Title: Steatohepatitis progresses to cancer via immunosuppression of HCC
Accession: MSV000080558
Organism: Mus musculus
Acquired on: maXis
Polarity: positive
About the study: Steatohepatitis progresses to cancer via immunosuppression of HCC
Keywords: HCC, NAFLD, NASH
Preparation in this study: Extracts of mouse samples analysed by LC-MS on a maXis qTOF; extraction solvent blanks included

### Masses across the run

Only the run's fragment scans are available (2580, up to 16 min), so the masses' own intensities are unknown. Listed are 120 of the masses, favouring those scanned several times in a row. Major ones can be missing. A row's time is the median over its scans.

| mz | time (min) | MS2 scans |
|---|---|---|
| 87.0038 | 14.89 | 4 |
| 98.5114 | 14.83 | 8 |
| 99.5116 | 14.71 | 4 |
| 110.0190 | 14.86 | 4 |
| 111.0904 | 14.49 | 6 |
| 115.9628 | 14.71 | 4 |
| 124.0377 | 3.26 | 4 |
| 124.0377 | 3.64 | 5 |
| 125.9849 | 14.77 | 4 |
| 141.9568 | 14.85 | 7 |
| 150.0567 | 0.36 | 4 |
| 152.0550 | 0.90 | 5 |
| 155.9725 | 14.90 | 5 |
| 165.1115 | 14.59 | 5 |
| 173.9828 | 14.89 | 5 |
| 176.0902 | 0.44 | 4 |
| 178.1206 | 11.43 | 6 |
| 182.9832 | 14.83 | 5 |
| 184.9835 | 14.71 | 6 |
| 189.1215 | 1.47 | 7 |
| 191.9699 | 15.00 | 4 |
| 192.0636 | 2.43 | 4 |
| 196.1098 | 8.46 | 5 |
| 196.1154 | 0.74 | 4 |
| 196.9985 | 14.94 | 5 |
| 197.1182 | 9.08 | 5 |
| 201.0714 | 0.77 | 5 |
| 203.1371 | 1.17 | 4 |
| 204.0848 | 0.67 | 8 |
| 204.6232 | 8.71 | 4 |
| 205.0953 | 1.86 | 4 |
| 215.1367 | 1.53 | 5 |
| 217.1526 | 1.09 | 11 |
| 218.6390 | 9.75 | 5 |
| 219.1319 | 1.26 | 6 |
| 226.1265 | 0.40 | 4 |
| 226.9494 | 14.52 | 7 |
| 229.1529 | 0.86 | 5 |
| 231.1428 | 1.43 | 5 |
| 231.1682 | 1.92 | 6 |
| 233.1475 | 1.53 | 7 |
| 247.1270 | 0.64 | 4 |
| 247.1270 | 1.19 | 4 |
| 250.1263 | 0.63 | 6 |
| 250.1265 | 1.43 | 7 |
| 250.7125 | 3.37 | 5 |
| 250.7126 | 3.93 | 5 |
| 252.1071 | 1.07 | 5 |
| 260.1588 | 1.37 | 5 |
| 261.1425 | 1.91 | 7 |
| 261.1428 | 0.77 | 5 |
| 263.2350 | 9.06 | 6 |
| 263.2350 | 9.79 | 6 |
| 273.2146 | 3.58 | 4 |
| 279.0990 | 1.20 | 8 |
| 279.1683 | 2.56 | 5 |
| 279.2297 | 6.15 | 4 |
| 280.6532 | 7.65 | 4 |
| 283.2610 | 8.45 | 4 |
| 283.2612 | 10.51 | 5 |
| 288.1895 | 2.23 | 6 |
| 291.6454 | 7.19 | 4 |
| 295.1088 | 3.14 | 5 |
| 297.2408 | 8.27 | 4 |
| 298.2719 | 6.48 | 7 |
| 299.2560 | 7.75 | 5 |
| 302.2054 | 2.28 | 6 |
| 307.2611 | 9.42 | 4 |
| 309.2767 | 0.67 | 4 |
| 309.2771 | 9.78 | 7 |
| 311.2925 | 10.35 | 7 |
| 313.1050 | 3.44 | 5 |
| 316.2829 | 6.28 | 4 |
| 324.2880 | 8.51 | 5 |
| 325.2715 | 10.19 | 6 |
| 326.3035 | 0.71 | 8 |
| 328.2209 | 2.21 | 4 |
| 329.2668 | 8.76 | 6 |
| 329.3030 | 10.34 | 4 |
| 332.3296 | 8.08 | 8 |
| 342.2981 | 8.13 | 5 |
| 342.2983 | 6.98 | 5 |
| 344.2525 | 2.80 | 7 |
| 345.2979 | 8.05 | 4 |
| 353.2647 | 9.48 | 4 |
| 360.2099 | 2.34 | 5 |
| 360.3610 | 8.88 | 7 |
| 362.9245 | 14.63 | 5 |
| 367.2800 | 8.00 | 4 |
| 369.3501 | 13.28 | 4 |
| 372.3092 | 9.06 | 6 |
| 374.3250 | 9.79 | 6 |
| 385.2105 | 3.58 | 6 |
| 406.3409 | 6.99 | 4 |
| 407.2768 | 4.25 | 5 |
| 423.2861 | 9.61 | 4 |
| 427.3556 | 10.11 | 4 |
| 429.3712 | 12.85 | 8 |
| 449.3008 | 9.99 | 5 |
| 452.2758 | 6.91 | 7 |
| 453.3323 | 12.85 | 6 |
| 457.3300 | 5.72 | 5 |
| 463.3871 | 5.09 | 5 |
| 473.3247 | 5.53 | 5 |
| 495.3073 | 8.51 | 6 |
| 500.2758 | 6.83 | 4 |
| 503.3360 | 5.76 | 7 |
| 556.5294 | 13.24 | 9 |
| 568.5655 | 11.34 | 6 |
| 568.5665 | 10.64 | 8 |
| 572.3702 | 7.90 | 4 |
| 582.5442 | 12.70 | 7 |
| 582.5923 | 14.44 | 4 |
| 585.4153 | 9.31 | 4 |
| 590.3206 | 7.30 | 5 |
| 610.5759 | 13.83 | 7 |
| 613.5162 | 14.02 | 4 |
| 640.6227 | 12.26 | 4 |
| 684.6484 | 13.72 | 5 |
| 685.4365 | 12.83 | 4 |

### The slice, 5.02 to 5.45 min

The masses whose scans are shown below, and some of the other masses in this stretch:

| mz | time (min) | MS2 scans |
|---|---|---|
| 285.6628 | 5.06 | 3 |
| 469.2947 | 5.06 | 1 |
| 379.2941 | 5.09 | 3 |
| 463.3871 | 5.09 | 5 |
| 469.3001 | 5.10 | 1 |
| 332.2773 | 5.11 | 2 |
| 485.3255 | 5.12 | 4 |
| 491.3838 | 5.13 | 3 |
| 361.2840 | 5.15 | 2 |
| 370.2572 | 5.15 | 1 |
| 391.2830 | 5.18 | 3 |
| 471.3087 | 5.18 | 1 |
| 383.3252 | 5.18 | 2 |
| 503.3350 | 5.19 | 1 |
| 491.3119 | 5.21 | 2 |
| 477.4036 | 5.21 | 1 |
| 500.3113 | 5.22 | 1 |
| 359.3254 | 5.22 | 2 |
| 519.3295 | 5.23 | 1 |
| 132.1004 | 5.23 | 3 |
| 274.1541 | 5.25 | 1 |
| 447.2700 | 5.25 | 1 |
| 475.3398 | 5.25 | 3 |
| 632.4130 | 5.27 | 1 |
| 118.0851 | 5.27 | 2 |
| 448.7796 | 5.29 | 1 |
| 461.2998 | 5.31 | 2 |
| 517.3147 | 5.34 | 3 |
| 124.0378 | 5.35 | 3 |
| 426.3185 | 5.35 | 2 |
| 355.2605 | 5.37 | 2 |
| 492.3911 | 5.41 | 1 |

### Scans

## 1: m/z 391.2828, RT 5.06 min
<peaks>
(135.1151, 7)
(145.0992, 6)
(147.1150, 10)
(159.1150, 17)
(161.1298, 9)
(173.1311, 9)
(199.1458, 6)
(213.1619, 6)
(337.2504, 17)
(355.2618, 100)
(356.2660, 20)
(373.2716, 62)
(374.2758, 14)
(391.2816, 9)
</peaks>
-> Likely cholic acid, CC(CCC(=O)O)C1CCC2C3C(O)CC4CC(O)CCC4(C)C3CC(O)C12C or a close isomer (C24H40O5, [M+H-H2O]+). Class: Steroids and steroid derivatives.
Peak formulas, by exact mass:
135.1151 C10H15+
145.0992 C11H13+
147.1150 C11H15+
159.1150 C12H15+
161.1298 C12H17+
173.1311 C13H17+
199.1458 C15H19+
213.1619 C16H21+
337.2504 C24H33O+ (3 H2O lost)
355.2618 C24H35O2+ (2 H2O lost)
373.2716 C24H37O3+ (H2O lost)
391.2816 C24H39O4+ (precursor)
Ranked candidates:
cholic acid, CC(CCC(=O)O)C1CCC2C3C(O)CC4CC(O)CCC4(C)C3CC(O)C12C as [M+H-H2O]+ (0.36)
CC(CCC(=O)O)C1CCC2C3CCC4CC(O)CCC4(C)C34OC4CC12C as [M+H]+ (0.04)
3beta-Hydroxy-11-oxo-5beta-cholan-24-oic Acid, CC(CCC(=O)O)C1CCC2C3CCC4CC(O)CCC4(C)C3C(=O)CC12C as [M+H]+ (0.04)
CC(CCC(=O)O)C1CCC2C3C(O)CC4CC(O)CCC4(C)C3C(O)CC12C as [M+H-H2O]+ (0.04)
3alpha,12alpha,15alpha-Trihydroxy-5beta-cholan-24-oic Acid, CC(CCC(=O)O)C1CC(O)C2C3CCC4CC(O)CCC4(C)C3CC(O)C12C as [M+H-H2O]+ (0.04)
not listed (0.48)

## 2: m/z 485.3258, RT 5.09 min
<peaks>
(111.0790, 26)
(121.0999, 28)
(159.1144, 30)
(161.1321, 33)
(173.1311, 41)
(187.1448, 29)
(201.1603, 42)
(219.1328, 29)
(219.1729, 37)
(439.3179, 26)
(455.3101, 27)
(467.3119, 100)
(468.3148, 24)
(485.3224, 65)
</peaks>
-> Ion C30H45O5+, likely [M+H]+ of C30H44O5; structure open.
Peak formulas, by exact mass:
111.0790 C7H11O+
121.0999 C9H13+
159.1144 C12H15+
161.1321 C12H17+
173.1311 C13H17+
187.1448 C14H19+
201.1603 C15H21+
219.1729 C15H23O+
439.3179 C29H43O3+ (CH2O2 lost)
455.3101 C29H43O4+ (CH2O lost)
467.3119 C30H43O4+ (H2O lost)
485.3224 C30H45O5+ (precursor)

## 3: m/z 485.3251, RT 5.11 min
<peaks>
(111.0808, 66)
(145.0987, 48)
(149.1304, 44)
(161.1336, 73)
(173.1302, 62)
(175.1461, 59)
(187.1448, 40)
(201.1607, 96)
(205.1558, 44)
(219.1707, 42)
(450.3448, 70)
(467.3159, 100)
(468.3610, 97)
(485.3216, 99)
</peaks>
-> Best ion formula, uncertain: C30H45O5+.

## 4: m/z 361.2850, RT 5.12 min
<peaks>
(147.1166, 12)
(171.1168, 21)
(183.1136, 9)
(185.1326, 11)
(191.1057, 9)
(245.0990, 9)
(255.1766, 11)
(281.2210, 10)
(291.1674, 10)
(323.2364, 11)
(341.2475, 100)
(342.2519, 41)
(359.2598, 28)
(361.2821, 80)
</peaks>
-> Best ion formula, uncertain: C22H37N2O2+. This ion alone may not settle the call. Much of the strong signal is not assigned to this ion.

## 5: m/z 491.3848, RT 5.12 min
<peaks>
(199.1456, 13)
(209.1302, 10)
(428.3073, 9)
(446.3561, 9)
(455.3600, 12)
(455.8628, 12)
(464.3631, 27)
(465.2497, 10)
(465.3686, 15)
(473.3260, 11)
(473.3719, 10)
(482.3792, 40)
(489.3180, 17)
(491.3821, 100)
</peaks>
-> Mass differences fit H2O to 473.3719, 2 H2O to 455.3600.

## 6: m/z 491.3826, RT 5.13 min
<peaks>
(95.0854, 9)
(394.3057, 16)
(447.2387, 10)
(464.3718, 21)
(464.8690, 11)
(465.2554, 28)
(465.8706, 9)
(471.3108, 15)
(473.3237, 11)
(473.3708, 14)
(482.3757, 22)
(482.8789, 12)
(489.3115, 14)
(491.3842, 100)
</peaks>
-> Mass differences fit H2O to 473.3708, HCN to 464.3718. Low-mass fragments fit 95.0854 C7H11+.

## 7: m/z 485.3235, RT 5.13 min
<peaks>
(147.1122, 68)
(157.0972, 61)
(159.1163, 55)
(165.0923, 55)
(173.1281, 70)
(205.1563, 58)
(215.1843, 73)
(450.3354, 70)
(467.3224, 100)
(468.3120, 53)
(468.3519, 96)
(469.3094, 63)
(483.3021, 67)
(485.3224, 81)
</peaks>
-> Best ion formula, uncertain: C30H45O5+. Much of the strong signal is not assigned to this ion.

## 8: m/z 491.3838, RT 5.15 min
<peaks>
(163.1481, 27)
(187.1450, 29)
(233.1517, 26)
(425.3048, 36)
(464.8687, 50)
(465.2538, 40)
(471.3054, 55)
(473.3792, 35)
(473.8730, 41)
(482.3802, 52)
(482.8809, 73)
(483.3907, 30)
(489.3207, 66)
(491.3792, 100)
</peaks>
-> Low-mass fragments fit 163.1481 C12H19+.

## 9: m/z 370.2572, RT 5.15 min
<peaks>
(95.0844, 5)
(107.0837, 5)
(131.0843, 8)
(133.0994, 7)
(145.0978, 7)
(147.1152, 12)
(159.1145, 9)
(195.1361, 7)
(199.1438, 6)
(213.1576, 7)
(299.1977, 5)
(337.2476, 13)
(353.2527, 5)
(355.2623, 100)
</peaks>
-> Best ion formula, uncertain: C20H36NO5+. Much of the strong signal is not assigned to this ion.

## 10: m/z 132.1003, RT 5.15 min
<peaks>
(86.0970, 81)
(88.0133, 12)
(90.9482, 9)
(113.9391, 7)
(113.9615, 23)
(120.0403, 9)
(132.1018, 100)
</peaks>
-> Ion C6H14NO2+, likely [M+H]+ of C6H13NO2; structure open.
Peak formulas, by exact mass:
86.0970 C5H12N+ (CH2O2 lost)
132.1018 C6H14NO2+ (precursor)
Ranked candidates for C6H13NO2 [M+H]+:
Isoleucine, CCC(C)C(N)C(=O)O (0.18)
Leucine, CC(C)CC(N)C(=O)O (0.04)
not listed (0.78)

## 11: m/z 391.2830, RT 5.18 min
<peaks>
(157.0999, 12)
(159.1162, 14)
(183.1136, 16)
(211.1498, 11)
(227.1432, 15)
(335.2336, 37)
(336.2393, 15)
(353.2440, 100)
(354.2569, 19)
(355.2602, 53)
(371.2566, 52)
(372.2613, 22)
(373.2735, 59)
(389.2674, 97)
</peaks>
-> Composition C24H39O4+; not identified further.

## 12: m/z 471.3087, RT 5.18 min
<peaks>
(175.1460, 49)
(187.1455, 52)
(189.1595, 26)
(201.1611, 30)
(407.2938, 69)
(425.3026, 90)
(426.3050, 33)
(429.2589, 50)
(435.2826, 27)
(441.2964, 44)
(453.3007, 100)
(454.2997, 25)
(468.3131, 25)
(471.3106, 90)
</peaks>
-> Ion C29H43O5+, likely [M+H]+ of C29H42O5; structure open.
Peak formulas, by exact mass:
175.1460 C13H19+
187.1455 C14H19+
201.1611 C15H21+
407.2938 C28H39O2+ (CH2O2 + H2O lost)
425.3026 C28H41O3+ (CH2O2 lost)
429.2589 C26H37O5+ (C3H6 lost)
435.2826 C29H39O3+ (2 H2O lost)
441.2964 C28H41O4+ (CH2O lost)
471.3106 C29H43O5+ (precursor)

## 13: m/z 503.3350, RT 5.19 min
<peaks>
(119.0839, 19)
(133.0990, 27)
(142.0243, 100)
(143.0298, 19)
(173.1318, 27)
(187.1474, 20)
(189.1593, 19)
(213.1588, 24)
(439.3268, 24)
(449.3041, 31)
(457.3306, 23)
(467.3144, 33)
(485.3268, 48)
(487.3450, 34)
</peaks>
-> Composition C30H47O6+; not identified further.

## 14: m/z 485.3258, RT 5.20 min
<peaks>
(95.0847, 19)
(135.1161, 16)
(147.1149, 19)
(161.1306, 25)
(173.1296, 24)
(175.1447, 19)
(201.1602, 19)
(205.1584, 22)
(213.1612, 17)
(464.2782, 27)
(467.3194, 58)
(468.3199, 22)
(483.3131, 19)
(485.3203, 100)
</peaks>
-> Composition C30H45O5+; not identified further. This scan alone may not settle the call.

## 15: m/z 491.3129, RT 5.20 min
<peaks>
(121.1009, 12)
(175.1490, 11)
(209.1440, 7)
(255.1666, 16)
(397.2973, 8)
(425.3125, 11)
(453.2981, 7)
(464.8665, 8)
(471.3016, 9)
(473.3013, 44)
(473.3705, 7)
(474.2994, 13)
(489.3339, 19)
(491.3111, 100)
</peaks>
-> Mass differences fit H2O to 473.3013. Low-mass fragments fit 121.1009 C9H13+.

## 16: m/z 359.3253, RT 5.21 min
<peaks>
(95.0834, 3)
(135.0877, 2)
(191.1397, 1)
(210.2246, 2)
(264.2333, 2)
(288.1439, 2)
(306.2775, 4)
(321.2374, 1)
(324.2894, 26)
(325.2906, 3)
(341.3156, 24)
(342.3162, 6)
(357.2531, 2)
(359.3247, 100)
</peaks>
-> Best ion formula, uncertain: C20H43N2O3+. This scan alone may not settle the call.
Peak formulas, by exact mass:
95.0834 C7H11+
191.1397 C13H19O+
306.2775 C20H36NO+ (2 H2O + NH3 lost)
324.2894 C20H38NO2+ (H2O + NH3 lost)
341.3156 C20H41N2O2+ (H2O lost)
359.3247 C20H43N2O3+ (precursor)
Ranked candidates:
N-octadecanoyl-glycine, CCCCCCCCCCCCCCCCCC(=O)NCC(=O)O as [M+NH4]+ (0.15)
18-(2-aminoethylamino)-12-hydroxyoctadecanoic acid, NCCNCCCCCCC(O)CCCCCCCCCCC(=O)O as [M+H]+ (0.03)
not listed (0.82)

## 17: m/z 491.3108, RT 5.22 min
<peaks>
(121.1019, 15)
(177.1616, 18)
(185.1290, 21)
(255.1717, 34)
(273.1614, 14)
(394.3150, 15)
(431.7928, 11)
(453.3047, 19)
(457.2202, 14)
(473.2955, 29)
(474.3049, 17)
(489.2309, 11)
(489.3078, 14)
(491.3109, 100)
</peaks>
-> Mass differences fit H2O to 473.2955.

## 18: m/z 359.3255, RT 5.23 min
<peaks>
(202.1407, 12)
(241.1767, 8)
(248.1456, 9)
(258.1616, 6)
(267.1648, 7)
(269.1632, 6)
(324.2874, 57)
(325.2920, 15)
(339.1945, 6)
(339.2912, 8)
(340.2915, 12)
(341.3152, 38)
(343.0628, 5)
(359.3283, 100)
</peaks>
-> Mass differences fit H2O to 341.3152, H2O + NH3 to 324.2874. Formula candidates: C20H43N2O3+, score 0.73. If right, neutral C20H42N2O3, [M+H]+. If C20H43N2O3+: assigned product ions: 341.3152 C20H41N2O2+, 324.2874 C20H38NO2+, 202.1407 C10H20NO3+.

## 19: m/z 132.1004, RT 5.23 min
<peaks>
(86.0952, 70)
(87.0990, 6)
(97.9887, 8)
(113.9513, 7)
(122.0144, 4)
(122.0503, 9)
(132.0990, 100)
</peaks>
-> Mass differences fit CH2O2 to 86.0952. Low-mass fragments fit 86.0952 C5H12N+. Formula candidates: C6H14NO2+, score 0.23.

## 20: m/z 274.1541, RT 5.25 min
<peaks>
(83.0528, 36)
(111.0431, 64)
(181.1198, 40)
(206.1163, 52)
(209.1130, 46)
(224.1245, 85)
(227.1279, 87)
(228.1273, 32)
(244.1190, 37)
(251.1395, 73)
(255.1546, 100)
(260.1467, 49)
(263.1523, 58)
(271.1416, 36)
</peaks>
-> No annotation.

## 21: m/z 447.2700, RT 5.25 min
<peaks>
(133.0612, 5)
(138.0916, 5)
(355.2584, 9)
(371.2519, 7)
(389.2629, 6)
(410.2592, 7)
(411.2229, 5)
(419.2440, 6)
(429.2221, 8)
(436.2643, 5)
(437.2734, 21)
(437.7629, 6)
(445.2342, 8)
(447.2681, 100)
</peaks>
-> Best ion formula, uncertain: C24H40NaO6+. This ion alone may not settle the call.

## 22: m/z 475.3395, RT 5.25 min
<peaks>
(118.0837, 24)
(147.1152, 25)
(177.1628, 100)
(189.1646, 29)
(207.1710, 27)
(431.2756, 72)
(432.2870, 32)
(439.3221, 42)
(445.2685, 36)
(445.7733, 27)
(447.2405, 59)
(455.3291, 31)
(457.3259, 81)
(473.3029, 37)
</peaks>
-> Best ion formula, uncertain: C29H47O5+.

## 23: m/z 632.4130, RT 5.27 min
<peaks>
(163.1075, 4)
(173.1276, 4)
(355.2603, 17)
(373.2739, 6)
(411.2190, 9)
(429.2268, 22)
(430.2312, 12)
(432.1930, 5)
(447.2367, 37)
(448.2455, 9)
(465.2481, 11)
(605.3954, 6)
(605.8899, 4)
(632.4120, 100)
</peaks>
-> Unknown.

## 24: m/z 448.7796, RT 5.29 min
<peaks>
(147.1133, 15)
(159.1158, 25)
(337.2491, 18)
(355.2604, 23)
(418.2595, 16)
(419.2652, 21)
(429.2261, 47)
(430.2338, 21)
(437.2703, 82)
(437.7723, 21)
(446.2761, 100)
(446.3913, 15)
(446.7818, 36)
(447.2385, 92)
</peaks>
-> Low-mass fragments fit 159.1158 C12H15+.

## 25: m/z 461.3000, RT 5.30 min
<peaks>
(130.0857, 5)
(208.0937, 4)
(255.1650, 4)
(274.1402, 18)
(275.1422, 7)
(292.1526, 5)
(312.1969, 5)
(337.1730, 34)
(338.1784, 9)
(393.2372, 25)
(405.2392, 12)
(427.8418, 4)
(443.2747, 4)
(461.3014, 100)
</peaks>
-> Mass differences fit C4H8 to 405.2392, C5H8 to 393.2372.

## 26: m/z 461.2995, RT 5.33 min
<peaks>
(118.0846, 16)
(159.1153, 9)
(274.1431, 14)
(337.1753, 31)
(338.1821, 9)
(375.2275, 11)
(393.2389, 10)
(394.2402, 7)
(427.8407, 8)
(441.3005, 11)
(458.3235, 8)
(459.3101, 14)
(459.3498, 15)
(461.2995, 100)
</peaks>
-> Low-mass fragments fit 118.0846 C5H12NO2+.

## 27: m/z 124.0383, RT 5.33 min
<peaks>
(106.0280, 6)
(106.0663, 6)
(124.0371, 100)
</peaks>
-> Best ion formula, uncertain: C6H6NO2+. This scan alone may not settle the call.

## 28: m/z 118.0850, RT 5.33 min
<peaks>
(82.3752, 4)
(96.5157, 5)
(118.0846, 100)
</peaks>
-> Composition C5H12NO2+; not identified further. This scan alone may not settle the call.

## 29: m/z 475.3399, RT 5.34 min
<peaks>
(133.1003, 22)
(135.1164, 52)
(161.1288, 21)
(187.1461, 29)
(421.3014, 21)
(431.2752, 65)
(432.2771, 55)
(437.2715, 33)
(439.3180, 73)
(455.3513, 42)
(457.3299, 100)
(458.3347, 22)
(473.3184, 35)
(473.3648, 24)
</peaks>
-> Composition C29H47O5+; not identified further.

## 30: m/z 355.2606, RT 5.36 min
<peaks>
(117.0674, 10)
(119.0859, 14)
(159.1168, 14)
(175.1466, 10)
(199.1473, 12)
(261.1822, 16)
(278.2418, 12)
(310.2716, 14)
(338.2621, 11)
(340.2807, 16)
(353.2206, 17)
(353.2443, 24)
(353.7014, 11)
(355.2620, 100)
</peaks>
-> Composition C24H35O2+; not identified further. This scan alone may not settle the call.

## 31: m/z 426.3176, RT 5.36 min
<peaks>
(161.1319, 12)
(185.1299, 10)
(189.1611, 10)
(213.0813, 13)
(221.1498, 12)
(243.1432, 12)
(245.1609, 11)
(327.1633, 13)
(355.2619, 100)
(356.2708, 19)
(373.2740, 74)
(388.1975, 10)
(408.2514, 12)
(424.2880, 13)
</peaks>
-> Tentatively cholic acid, CC(CCC(=O)O)C1CCC2C3C(O)CC4CC(O)CCC4(C)C3CC(O)C12C or a related isomer (C24H40O5, [M+NH4]+). Class: Steroids and steroid derivatives.
Peak formulas, by exact mass:
161.1319 C12H17+
185.1299 C14H17+
189.1611 C14H21+
221.1498 C14H21O2+
355.2619 C24H35O2+
373.2740 C24H37O3+ (2 H2O + NH3 lost)
Ranked candidates for C24H40O5 [M+NH4]+:
cholic acid, CC(CCC(=O)O)C1CCC2C3C(O)CC4CC(O)CCC4(C)C3CC(O)C12C (0.26)
1,3,12-Trihydroxycholan-24-oic acid, CC(CCC(=O)O)C1CCC2C3CCC4CC(O)CC(O)C4(C)C3CC(O)C12C (0.04)
1beta,3alpha,7alpha-Trihydroxy-5beta-cholan-24-oic Acid, CC(CCC(=O)O)C1CCC2C3C(O)CC4CC(O)CC(O)C4(C)C3CCC12C (0.03)
not listed (0.67)

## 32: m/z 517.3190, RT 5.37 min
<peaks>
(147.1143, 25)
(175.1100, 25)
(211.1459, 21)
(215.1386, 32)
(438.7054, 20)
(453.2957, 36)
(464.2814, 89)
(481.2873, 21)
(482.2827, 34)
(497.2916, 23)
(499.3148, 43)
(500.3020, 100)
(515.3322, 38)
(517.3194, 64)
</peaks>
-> Mass differences fit H2O + NH3 to 482.2827.

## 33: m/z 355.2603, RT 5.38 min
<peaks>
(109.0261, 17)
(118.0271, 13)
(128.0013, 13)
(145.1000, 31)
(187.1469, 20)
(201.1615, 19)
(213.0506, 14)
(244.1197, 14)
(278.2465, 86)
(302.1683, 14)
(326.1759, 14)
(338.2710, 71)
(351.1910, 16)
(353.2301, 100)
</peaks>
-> Low-mass fragments fit 145.1000 C11H13+.

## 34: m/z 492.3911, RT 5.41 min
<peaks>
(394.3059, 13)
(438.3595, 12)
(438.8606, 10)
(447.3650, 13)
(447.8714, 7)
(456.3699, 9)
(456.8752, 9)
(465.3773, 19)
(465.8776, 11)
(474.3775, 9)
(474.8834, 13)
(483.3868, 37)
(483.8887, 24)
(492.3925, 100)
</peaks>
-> Mass differences fit HCN to 465.3773, 2 H2O to 456.3699, CH3NO to 447.3650, 3 H2O to 438.3595.

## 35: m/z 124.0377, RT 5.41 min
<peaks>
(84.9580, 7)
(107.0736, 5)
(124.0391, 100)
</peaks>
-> Best ion formula, uncertain: C6H6NO2+. This scan alone may not settle the call.

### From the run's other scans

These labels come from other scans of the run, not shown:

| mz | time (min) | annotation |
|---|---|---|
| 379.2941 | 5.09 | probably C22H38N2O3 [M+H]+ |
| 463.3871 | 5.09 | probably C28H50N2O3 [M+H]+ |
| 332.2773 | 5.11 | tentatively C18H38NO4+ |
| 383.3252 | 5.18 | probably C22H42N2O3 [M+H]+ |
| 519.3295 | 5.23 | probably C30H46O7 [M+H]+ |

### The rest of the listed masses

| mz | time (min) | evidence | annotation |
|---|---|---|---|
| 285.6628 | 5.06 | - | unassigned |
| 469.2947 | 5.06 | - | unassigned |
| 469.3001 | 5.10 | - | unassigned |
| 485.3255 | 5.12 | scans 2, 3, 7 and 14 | probably C30H44O5 [M+H]+ |
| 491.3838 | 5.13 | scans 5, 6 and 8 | unassigned |
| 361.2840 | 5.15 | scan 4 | tentatively C22H37N2O2+ (the spectrum may be mixed) |
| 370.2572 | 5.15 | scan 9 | tentatively C20H36NO5+ (the spectrum may be mixed) |
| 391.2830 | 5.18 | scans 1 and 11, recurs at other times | likely cholic acid or an isomer, C24H40O5 [M+H-H2O]+ (perhaps background, or a peak's tail) |
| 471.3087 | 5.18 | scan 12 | probably C29H42O5 [M+H]+ |
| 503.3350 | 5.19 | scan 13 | probably C30H47O6+ |
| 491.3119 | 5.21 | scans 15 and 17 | unassigned |
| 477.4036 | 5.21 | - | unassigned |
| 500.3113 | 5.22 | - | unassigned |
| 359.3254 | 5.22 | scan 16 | tentatively C20H43N2O3+ |
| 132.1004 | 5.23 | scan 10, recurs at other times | probably C6H13NO2 [M+H]+ (perhaps background, or a peak's tail) |
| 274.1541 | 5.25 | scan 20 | unassigned |
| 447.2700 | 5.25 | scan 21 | tentatively C24H40NaO6+ |
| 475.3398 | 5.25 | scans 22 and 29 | tentatively C29H47O5+ |
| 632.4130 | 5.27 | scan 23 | unassigned |
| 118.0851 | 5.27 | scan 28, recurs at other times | probably C5H12NO2+ (perhaps background, or a peak's tail) |
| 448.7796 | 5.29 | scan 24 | unassigned |
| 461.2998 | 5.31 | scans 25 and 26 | unassigned |
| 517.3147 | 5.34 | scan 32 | unassigned |
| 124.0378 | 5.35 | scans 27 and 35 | tentatively C6H6NO2+ |
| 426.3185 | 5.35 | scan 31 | tentatively cholic acid or an isomer, C24H40O5 [M+NH4]+ |
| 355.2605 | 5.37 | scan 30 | probably C24H35O2+ |
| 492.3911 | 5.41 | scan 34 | unassigned |